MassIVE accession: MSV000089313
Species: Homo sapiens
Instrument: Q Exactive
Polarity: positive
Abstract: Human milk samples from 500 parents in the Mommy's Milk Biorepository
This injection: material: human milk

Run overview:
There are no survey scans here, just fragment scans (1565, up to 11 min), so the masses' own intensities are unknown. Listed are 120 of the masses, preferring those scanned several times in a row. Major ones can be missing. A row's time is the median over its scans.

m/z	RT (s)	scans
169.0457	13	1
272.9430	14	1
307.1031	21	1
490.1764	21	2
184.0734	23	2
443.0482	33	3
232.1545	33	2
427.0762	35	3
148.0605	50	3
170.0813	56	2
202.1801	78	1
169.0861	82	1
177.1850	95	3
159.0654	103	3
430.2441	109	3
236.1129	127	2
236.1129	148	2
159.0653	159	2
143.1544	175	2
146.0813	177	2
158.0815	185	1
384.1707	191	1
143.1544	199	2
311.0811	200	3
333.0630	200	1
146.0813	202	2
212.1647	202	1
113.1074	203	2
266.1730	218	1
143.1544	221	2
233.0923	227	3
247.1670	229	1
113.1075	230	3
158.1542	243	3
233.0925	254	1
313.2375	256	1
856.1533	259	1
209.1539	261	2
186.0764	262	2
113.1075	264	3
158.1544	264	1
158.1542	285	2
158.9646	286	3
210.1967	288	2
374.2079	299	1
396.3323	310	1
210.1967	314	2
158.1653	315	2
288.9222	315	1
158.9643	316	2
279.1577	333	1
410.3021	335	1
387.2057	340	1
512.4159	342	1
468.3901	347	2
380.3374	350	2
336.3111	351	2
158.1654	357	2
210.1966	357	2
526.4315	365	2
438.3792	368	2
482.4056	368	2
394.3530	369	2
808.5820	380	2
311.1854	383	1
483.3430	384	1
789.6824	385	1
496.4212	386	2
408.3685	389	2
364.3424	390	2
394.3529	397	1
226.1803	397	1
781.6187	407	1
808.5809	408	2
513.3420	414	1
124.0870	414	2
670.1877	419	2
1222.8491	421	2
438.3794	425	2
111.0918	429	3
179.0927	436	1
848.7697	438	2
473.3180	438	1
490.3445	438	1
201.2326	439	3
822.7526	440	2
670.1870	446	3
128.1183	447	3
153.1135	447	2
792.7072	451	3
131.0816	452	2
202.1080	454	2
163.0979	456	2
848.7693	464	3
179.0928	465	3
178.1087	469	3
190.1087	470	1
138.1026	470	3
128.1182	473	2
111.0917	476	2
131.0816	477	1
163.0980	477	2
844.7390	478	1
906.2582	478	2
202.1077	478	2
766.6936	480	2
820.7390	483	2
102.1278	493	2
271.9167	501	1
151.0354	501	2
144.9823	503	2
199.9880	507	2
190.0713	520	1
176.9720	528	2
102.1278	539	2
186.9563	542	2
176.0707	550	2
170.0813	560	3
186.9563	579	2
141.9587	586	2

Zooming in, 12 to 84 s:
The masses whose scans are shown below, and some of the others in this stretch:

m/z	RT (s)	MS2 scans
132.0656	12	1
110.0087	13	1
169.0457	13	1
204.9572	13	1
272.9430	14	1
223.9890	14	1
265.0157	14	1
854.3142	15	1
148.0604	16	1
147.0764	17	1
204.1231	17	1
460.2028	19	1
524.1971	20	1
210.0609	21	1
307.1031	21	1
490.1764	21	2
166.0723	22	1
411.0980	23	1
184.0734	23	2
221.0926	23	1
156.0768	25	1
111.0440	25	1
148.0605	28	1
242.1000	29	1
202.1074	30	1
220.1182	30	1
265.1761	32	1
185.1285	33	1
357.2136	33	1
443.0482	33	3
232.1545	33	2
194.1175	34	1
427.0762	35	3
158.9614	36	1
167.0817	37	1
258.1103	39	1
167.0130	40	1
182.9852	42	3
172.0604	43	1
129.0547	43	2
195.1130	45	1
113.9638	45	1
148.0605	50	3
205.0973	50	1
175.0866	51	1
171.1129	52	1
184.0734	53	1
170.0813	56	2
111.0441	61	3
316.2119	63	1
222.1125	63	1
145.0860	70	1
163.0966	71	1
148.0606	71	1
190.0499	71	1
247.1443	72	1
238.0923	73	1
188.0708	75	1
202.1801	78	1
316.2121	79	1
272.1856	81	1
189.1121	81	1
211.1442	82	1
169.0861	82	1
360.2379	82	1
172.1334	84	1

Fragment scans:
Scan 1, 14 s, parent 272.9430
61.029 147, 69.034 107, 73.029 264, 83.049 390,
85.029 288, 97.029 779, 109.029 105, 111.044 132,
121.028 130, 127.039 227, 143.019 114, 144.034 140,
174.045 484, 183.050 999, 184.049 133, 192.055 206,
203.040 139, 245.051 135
Reads as inorganic or metal-containing ion. A better scan would help confirm this. Estimated probability 0.78.

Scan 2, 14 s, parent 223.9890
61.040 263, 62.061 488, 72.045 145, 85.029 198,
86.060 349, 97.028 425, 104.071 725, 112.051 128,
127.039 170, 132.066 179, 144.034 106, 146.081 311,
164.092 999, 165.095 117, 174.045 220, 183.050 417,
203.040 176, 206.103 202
Reads as inorganic or metal-containing ion. A better scan would help confirm this. Estimated probability 0.75.

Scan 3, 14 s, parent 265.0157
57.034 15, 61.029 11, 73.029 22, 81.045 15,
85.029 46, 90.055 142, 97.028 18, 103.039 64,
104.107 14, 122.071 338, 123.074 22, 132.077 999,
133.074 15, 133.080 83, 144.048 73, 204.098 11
Ranked ion formulas (unconfirmed): C6H10N4O4PS+, score 0.22; C7H10ClN4O3S+, score 0.17.

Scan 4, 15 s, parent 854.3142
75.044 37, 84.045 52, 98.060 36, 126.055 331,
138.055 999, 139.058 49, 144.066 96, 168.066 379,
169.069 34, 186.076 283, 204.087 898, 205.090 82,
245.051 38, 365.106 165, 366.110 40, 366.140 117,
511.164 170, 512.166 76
Likely formula C32H55NO25 ([M+H]+, ion C32H56NO25+). Estimated probability 0.98. Likely class: Organooxygen compounds.
Structure candidates for C32H55NO25 [M+H]+, most likely first: CC(=O)NC1C(OC2C(O)C(CO)OC(OC3C(CO)OC(O)C(O)C3O)C2O)OC(CO)C(OC2OC(C)C(O)C(O)C2O)C1OC1OC(CO)C(O)C(O)C1O, p=5%; Glycan LNFP III, CC(=O)NC1C(OC2C(O)C(CO)OC(OC3C(CO)OC(O)C(O)C3O)C2O)OC(CO)C(OC2OC(CO)C(O)C(O)C2O)C1OC1OC(C)C(O)C(O)C1O, p=5%; CC(=O)NC1C(OC2C(CO)OC(OC3C(CO)OC(O)C(O)C3O)C(O)C2O)OC(CO)C(OC2OC(CO)C(O)C(O)C2O)C1OC1OC(C)C(O)C(O)C1O, p=4%; Lacto-N-fucopentaose-2, CC(=O)NC1C(OC2C(O)C(CO)OC(OC(C(O)CO)C(O)C(O)C=O)C2O)OC(CO)C(OC2OC(C)C(O)C(O)C2O)C1OC1OC(CO)C(O)C(O)C1O, p=4%; other, p=82%
Assigned peaks: 84.045 = C4H6NO+; 126.055 = C6H8NO2+; 138.055 = C7H8NO2+; 144.066 = C6H10NO3+; 168.066 = C8H10NO3+; 186.076 = C8H12NO4+; 204.087 = C8H14NO5+; 365.106 = C24H15NO3+•; 366.140 = C14H24NO10+

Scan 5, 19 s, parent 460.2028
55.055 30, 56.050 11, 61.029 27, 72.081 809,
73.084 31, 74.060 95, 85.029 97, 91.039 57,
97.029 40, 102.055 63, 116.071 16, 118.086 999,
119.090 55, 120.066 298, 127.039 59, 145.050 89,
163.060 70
Ranked ion formulas (unconfirmed): C17H34NO13+, score 0.88. If C17H34NO13+: assigned ions: 163.060 C6H11O5+, 145.050 C6H9O4+, 127.039 C6H7O3+, 91.039 C3H7O3+, 85.029 C4H5O2+.

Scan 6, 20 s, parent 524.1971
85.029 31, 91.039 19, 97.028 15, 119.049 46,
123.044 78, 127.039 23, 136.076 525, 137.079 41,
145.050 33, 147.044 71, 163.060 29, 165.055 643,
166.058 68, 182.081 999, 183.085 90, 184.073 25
Small ions: 136.076 C8H10NO+, 123.044 C7H7O2+. Commonly read as 136.076 (tyrosine immonium), though other structures fit.

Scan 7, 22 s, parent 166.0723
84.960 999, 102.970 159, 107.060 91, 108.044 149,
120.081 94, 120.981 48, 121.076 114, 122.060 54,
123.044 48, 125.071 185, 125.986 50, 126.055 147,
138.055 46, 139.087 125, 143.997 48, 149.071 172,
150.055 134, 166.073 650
Composition C6H8N5O+; not identified further. A better scan would help confirm this. Some main peaks are unassigned, so the spectrum may be mixed.

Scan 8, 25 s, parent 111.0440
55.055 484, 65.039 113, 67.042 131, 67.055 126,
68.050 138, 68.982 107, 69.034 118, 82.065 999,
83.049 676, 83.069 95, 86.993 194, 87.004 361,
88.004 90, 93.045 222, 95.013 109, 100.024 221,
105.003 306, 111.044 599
Likely formula C6H6O2 ([M+H]+, ion C6H7O2+).

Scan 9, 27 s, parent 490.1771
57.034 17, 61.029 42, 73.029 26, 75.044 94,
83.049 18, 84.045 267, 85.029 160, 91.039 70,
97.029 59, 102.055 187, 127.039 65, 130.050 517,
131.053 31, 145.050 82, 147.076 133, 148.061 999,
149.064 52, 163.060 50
Reads as magnesium adduct ion (MgC17H30N4O11+). Estimated probability 0.56.

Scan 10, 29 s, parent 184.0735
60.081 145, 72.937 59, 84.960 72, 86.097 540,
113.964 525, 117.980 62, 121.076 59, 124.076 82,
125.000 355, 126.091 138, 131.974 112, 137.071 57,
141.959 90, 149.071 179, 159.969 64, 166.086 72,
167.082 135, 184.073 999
Composition C5H15NO4P+; not identified further.

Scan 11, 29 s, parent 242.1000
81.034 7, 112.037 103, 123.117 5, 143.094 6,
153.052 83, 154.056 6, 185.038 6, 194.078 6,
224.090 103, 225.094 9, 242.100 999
Likely pantothenic acid, CC(C)(CO)C(O)C(=O)NCCC(=O)O (C9H17NO5, [M+Na]+). Estimated probability 0.85.
Structure candidates for C9H17NO5 [M+Na]+, most likely first: pantothenic acid, CC(C)(CO)C(O)C(=O)NCCC(=O)O, p=85%; other, p=15%
Assigned peaks: 81.034 = C5H5O+; 112.037 = C3H7NNaO2+; 153.052 = C6H10NaO3+; 194.078 = C8H13NNaO3+; 224.090 = C9H15NNaO4+; 242.100 = C9H17NNaO5+ (precursor)

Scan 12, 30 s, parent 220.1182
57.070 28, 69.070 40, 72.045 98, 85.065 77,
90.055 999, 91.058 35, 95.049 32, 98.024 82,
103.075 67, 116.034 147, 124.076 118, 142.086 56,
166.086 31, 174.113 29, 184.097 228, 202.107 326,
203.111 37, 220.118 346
Appears at about the same time as scan 11, and together they fit one molecule, C9H17NO5, as [M+Na]+ there and [M+H]+ here. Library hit: pantothenic acid; C9H17NO5; [M+H]+; CC(C)(CO)C(O)C(=O)NCCC(=O)O. Class: Organic oxygen compounds / Organooxygen compounds.
Assigned peaks: 57.070 = C4H9+; 69.070 = C5H9+; 72.045 = C3H6NO+; 85.065 = C5H9O+; 90.055 = C3H8NO2+; 95.049 = C6H7O+; 98.024 = C4H4NO2+; 103.075 = C5H11O2+; 116.034 = C4H6NO3+; 124.076 = C7H10NO+; 142.086 = C7H12NO2+; 166.086 = C9H12NO2+; 174.113 = C8H16NO3+; 184.097 = C9H14NO3+; 202.107 = C9H16NO4+; 220.118 = C9H18NO5+ (precursor)

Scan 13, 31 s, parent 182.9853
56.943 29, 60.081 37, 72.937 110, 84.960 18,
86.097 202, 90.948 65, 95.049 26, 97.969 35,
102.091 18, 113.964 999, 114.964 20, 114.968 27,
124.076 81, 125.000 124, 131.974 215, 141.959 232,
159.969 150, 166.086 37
Reads as inorganic or metal-containing ion. Estimated probability 0.80.

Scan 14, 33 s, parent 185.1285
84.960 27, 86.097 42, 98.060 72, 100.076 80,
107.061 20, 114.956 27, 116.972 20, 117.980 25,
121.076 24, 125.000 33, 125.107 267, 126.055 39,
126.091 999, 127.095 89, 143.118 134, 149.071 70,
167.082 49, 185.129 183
Likely formula C9H16N2O2 ([M+H]+, ion C9H17N2O2+). Estimated probability 0.87.
Structure candidates for C9H16N2O2 [M+H]+, most likely first: N-[3-(2-oxopyrrolidin-1-yl)propyl]acetamide, CC(=O)NCCCN1CCCC1=O, p=44%; other, p=56%
Assigned peaks: 86.097 = C5H12N+; 98.060 = C5H8NO+; 100.076 = C5H10NO+; 125.107 = C7H13N2+; 126.091 = C7H12NO+; 143.118 = C7H15N2O+; 185.129 = C9H17N2O2+ (precursor)

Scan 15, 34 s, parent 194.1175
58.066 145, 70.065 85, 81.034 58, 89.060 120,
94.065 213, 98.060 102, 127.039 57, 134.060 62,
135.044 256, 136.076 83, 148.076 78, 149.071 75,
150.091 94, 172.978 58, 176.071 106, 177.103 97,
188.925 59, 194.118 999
Likely formula C11H15NO2 ([M+H]+, ion C11H16NO2+). Estimated probability 0.90.
Assigned peaks: 58.066 = C3H8N+; 70.065 = C4H8N+; 81.034 = C5H5O+; 94.065 = C6H8N+; 98.060 = C5H8NO+; 134.060 = C8H8NO+; 135.044 = C8H7O2+; 136.076 = C8H10NO+; 148.076 = C9H10NO+; 150.091 = C9H12NO+; 194.118 = C11H16NO2+ (precursor)

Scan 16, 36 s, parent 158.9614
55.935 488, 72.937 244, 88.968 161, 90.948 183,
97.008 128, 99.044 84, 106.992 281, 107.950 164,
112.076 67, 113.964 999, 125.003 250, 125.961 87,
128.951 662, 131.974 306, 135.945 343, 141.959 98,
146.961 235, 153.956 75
Reads as salt cluster ion. Estimated probability 0.80.

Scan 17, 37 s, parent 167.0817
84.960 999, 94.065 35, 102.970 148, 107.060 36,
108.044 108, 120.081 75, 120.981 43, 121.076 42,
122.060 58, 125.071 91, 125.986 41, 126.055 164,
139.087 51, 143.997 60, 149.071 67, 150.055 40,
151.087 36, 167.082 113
Likely formula C8H10N2O2 ([M+H]+, ion C8H11N2O2+). Some main peaks are unassigned, so the spectrum may be mixed.

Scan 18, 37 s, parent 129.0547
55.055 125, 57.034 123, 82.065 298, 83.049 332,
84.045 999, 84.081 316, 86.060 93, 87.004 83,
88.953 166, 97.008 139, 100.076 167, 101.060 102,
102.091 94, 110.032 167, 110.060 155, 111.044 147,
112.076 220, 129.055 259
Precursor loses H2O to 111.044, CO to 101.060, CH2O2 to 83.049, C2H2O3 to 55.055. Small ions: 111.044 C6H7O2+, 101.060 C5H9O2+, 84.045 C4H6NO+, 83.049 C5H7O+, 57.034 C3H5O+, 55.055 C4H7+. Commonly read as 84.045 (glutamate or glutamine fragment), though other structures fit.

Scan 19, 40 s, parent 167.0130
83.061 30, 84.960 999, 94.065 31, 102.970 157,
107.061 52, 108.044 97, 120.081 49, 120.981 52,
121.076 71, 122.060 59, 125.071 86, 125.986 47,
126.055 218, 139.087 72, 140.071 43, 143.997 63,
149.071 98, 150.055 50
Reads as calcium adduct ion (CaC5H7N2O2+). Estimated probability 0.65.

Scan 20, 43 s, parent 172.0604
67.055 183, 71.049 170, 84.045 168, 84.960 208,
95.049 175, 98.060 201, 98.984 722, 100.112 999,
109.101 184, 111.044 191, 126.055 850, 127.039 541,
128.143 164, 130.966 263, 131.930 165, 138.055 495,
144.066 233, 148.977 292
Composition C7H10NO4+; not identified further. A better scan would help confirm this.

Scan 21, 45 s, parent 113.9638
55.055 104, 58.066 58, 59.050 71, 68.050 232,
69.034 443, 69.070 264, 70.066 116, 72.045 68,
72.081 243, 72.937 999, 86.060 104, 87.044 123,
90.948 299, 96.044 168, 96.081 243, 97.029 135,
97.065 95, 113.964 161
Reads as iron adduct ion (FeC2H4NO+). A better scan would help confirm this. Estimated probability 0.95.

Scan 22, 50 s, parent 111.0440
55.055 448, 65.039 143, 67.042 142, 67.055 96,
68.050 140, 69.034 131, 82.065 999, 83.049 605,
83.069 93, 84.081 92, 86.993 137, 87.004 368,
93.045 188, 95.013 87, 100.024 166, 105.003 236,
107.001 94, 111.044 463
Likely formula C6H6O2 ([M+H]+, ion C6H7O2+).

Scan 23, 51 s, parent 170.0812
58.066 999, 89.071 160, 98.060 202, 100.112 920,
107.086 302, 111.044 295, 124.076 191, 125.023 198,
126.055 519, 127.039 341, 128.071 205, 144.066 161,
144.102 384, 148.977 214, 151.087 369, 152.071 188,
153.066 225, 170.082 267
Tentative composition C8H12NO3+. Estimated probability 0.84.
Assigned peaks: 58.066 = C3H8N+; 98.060 = C5H8NO+; 111.044 = C6H7O2+; 124.076 = C7H10NO+; 125.023 = C6H5O3+; 126.055 = C6H8NO2+; 127.039 = C6H7O3+; 128.071 = C6H10NO2+; 144.066 = C6H10NO3+; 152.071 = C8H10NO2+; 170.082 = C8H12NO3+ (precursor)

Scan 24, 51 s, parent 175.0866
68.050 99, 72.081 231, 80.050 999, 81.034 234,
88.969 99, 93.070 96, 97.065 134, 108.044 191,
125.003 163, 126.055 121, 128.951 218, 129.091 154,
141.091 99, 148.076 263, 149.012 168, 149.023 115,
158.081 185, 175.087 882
Tentative composition C10H11N2O+. Estimated probability 0.81.
Assigned peaks: 68.050 = C4H6N+; 80.050 = C5H6N+; 81.034 = C5H5O+; 93.070 = C7H9+; 97.065 = C6H9O+; 108.044 = C6H6NO+; 148.076 = C9H10NO+; 175.087 = C10H11N2O+ (precursor)

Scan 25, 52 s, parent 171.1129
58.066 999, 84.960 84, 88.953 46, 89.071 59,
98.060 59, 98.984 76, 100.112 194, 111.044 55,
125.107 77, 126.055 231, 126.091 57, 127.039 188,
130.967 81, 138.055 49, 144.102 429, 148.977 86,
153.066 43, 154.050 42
Likely formula C8H14N2O2 ([M+H]+, ion C8H15N2O2+). Estimated probability 0.80.
Assigned peaks: 58.066 = C3H8N+; 89.071 = C3H9N2O+; 98.060 = C5H8NO+; 100.112 = C6H14N+; 111.044 = C6H7O2+; 125.107 = C7H13N2+; 126.055 = C6H8NO2+; 126.091 = C7H12NO+; 144.102 = C7H14NO2+

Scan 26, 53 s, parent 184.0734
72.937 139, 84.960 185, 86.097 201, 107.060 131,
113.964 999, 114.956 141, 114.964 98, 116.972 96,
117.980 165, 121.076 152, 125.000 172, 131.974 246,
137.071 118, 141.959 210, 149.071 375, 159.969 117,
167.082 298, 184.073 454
Composition C5H15NO4P+; not identified further. Some main peaks are unassigned, so the spectrum may be mixed.

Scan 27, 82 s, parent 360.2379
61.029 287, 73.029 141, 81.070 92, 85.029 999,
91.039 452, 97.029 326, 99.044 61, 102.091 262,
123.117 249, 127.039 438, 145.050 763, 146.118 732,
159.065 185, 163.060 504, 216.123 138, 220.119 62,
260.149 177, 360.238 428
Tentative composition C18H34NO6+. Estimated probability 0.78.
Assigned peaks: 61.029 = C2H5O2+; 73.029 = C3H5O2+; 81.070 = C6H9+; 85.029 = C4H5O2+; 91.039 = C3H7O3+; 97.029 = C5H5O2+; 99.044 = C5H7O2+; 102.091 = C5H12NO+; 123.117 = C9H15+; 127.039 = C6H7O3+; 145.050 = C6H9O4+; 146.118 = C7H16NO2+; 159.065 = C7H11O4+; 163.060 = C6H11O5+; 216.123 = C10H18NO4+; 220.119 = C9H18NO5+; 260.149 = C12H22NO5+; 360.238 = C18H34NO6+ (precursor)

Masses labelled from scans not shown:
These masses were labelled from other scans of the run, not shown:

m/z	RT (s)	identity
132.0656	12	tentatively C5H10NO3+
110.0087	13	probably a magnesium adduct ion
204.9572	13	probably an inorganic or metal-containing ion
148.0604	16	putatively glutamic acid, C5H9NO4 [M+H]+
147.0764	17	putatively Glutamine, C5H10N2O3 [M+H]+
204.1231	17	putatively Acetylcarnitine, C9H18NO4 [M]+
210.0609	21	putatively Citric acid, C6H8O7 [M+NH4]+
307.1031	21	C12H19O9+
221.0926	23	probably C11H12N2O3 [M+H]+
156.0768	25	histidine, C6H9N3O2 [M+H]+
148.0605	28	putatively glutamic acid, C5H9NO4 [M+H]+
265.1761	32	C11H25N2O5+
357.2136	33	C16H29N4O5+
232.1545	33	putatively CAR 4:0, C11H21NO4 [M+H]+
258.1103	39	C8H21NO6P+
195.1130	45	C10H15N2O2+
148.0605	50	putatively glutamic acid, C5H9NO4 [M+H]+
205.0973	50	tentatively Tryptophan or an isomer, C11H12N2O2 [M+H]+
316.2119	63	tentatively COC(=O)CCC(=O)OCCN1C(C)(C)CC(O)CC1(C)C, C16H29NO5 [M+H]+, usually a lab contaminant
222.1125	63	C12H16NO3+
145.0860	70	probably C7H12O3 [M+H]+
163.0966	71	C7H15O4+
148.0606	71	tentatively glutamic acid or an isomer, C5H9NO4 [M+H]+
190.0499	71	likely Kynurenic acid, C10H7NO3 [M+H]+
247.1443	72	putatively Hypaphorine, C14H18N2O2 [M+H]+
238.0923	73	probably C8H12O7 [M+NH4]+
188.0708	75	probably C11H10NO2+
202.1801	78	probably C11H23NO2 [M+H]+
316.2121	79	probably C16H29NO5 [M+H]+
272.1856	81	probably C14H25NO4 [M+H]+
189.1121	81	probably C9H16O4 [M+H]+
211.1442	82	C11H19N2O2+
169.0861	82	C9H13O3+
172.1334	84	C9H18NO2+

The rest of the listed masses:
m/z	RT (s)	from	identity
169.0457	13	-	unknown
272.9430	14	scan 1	probably an inorganic or metal-containing ion
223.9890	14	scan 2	probably an inorganic or metal-containing ion
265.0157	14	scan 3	unknown
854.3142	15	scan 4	probably C32H55NO25 [M+H]+
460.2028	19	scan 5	unknown
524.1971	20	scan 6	unknown
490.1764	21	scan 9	probably a magnesium adduct ion
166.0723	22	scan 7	probably C6H8N5O+ (the spectrum may be mixed)
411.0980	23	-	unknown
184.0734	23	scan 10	probably C5H15NO4P+
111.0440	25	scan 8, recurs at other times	probably C6H6O2 [M+H]+ (perhaps background, or a peak's tail)
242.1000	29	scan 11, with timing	probably [M+Na]+ of the molecule that gives 220.1182 (putatively pantothenic acid)
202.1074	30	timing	probably [M+H-H2O]+ of the molecule that gives 220.1182 (putatively pantothenic acid)
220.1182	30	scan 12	putatively pantothenic acid, C9H17NO5 [M+H]+
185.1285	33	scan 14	probably C9H16N2O2 [M+H]+
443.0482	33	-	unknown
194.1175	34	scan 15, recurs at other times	probably C11H15NO2 [M+H]+ (perhaps background, or a peak's tail)
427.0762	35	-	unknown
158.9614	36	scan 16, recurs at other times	probably a salt cluster ion (perhaps background, or a peak's tail)
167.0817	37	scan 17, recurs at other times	probably C8H10N2O2 [M+H]+ (the spectrum may be mixed) (perhaps background, or a peak's tail)
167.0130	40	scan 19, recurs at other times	probably a calcium adduct ion (perhaps background, or a peak's tail)
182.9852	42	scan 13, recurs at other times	probably an inorganic or metal-containing ion (perhaps background, or a peak's tail)
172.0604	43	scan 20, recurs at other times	probably C7H10NO4+ (perhaps background, or a peak's tail)
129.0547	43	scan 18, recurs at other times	unknown (perhaps background, or a peak's tail)
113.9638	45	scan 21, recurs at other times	probably an iron adduct ion (perhaps background, or a peak's tail)
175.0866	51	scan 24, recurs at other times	tentatively C10H11N2O+ (perhaps background, or a peak's tail)
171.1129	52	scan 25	probably C8H14N2O2 [M+H]+
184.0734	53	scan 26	probably C5H15NO4P+ (the spectrum may be mixed)
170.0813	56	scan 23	tentatively C8H12NO3+
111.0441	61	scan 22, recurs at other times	probably C6H6O2 [M+H]+ (perhaps background, or a peak's tail)
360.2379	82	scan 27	tentatively C18H34NO6+

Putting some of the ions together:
- At 30 s, 3 masses probably come from one molecule, putatively pantothenic acid (C9H17NO5): 220.1182 [M+H]+, 242.1000 [M+Na]+ and 202.1074 [M+H-H2O]+.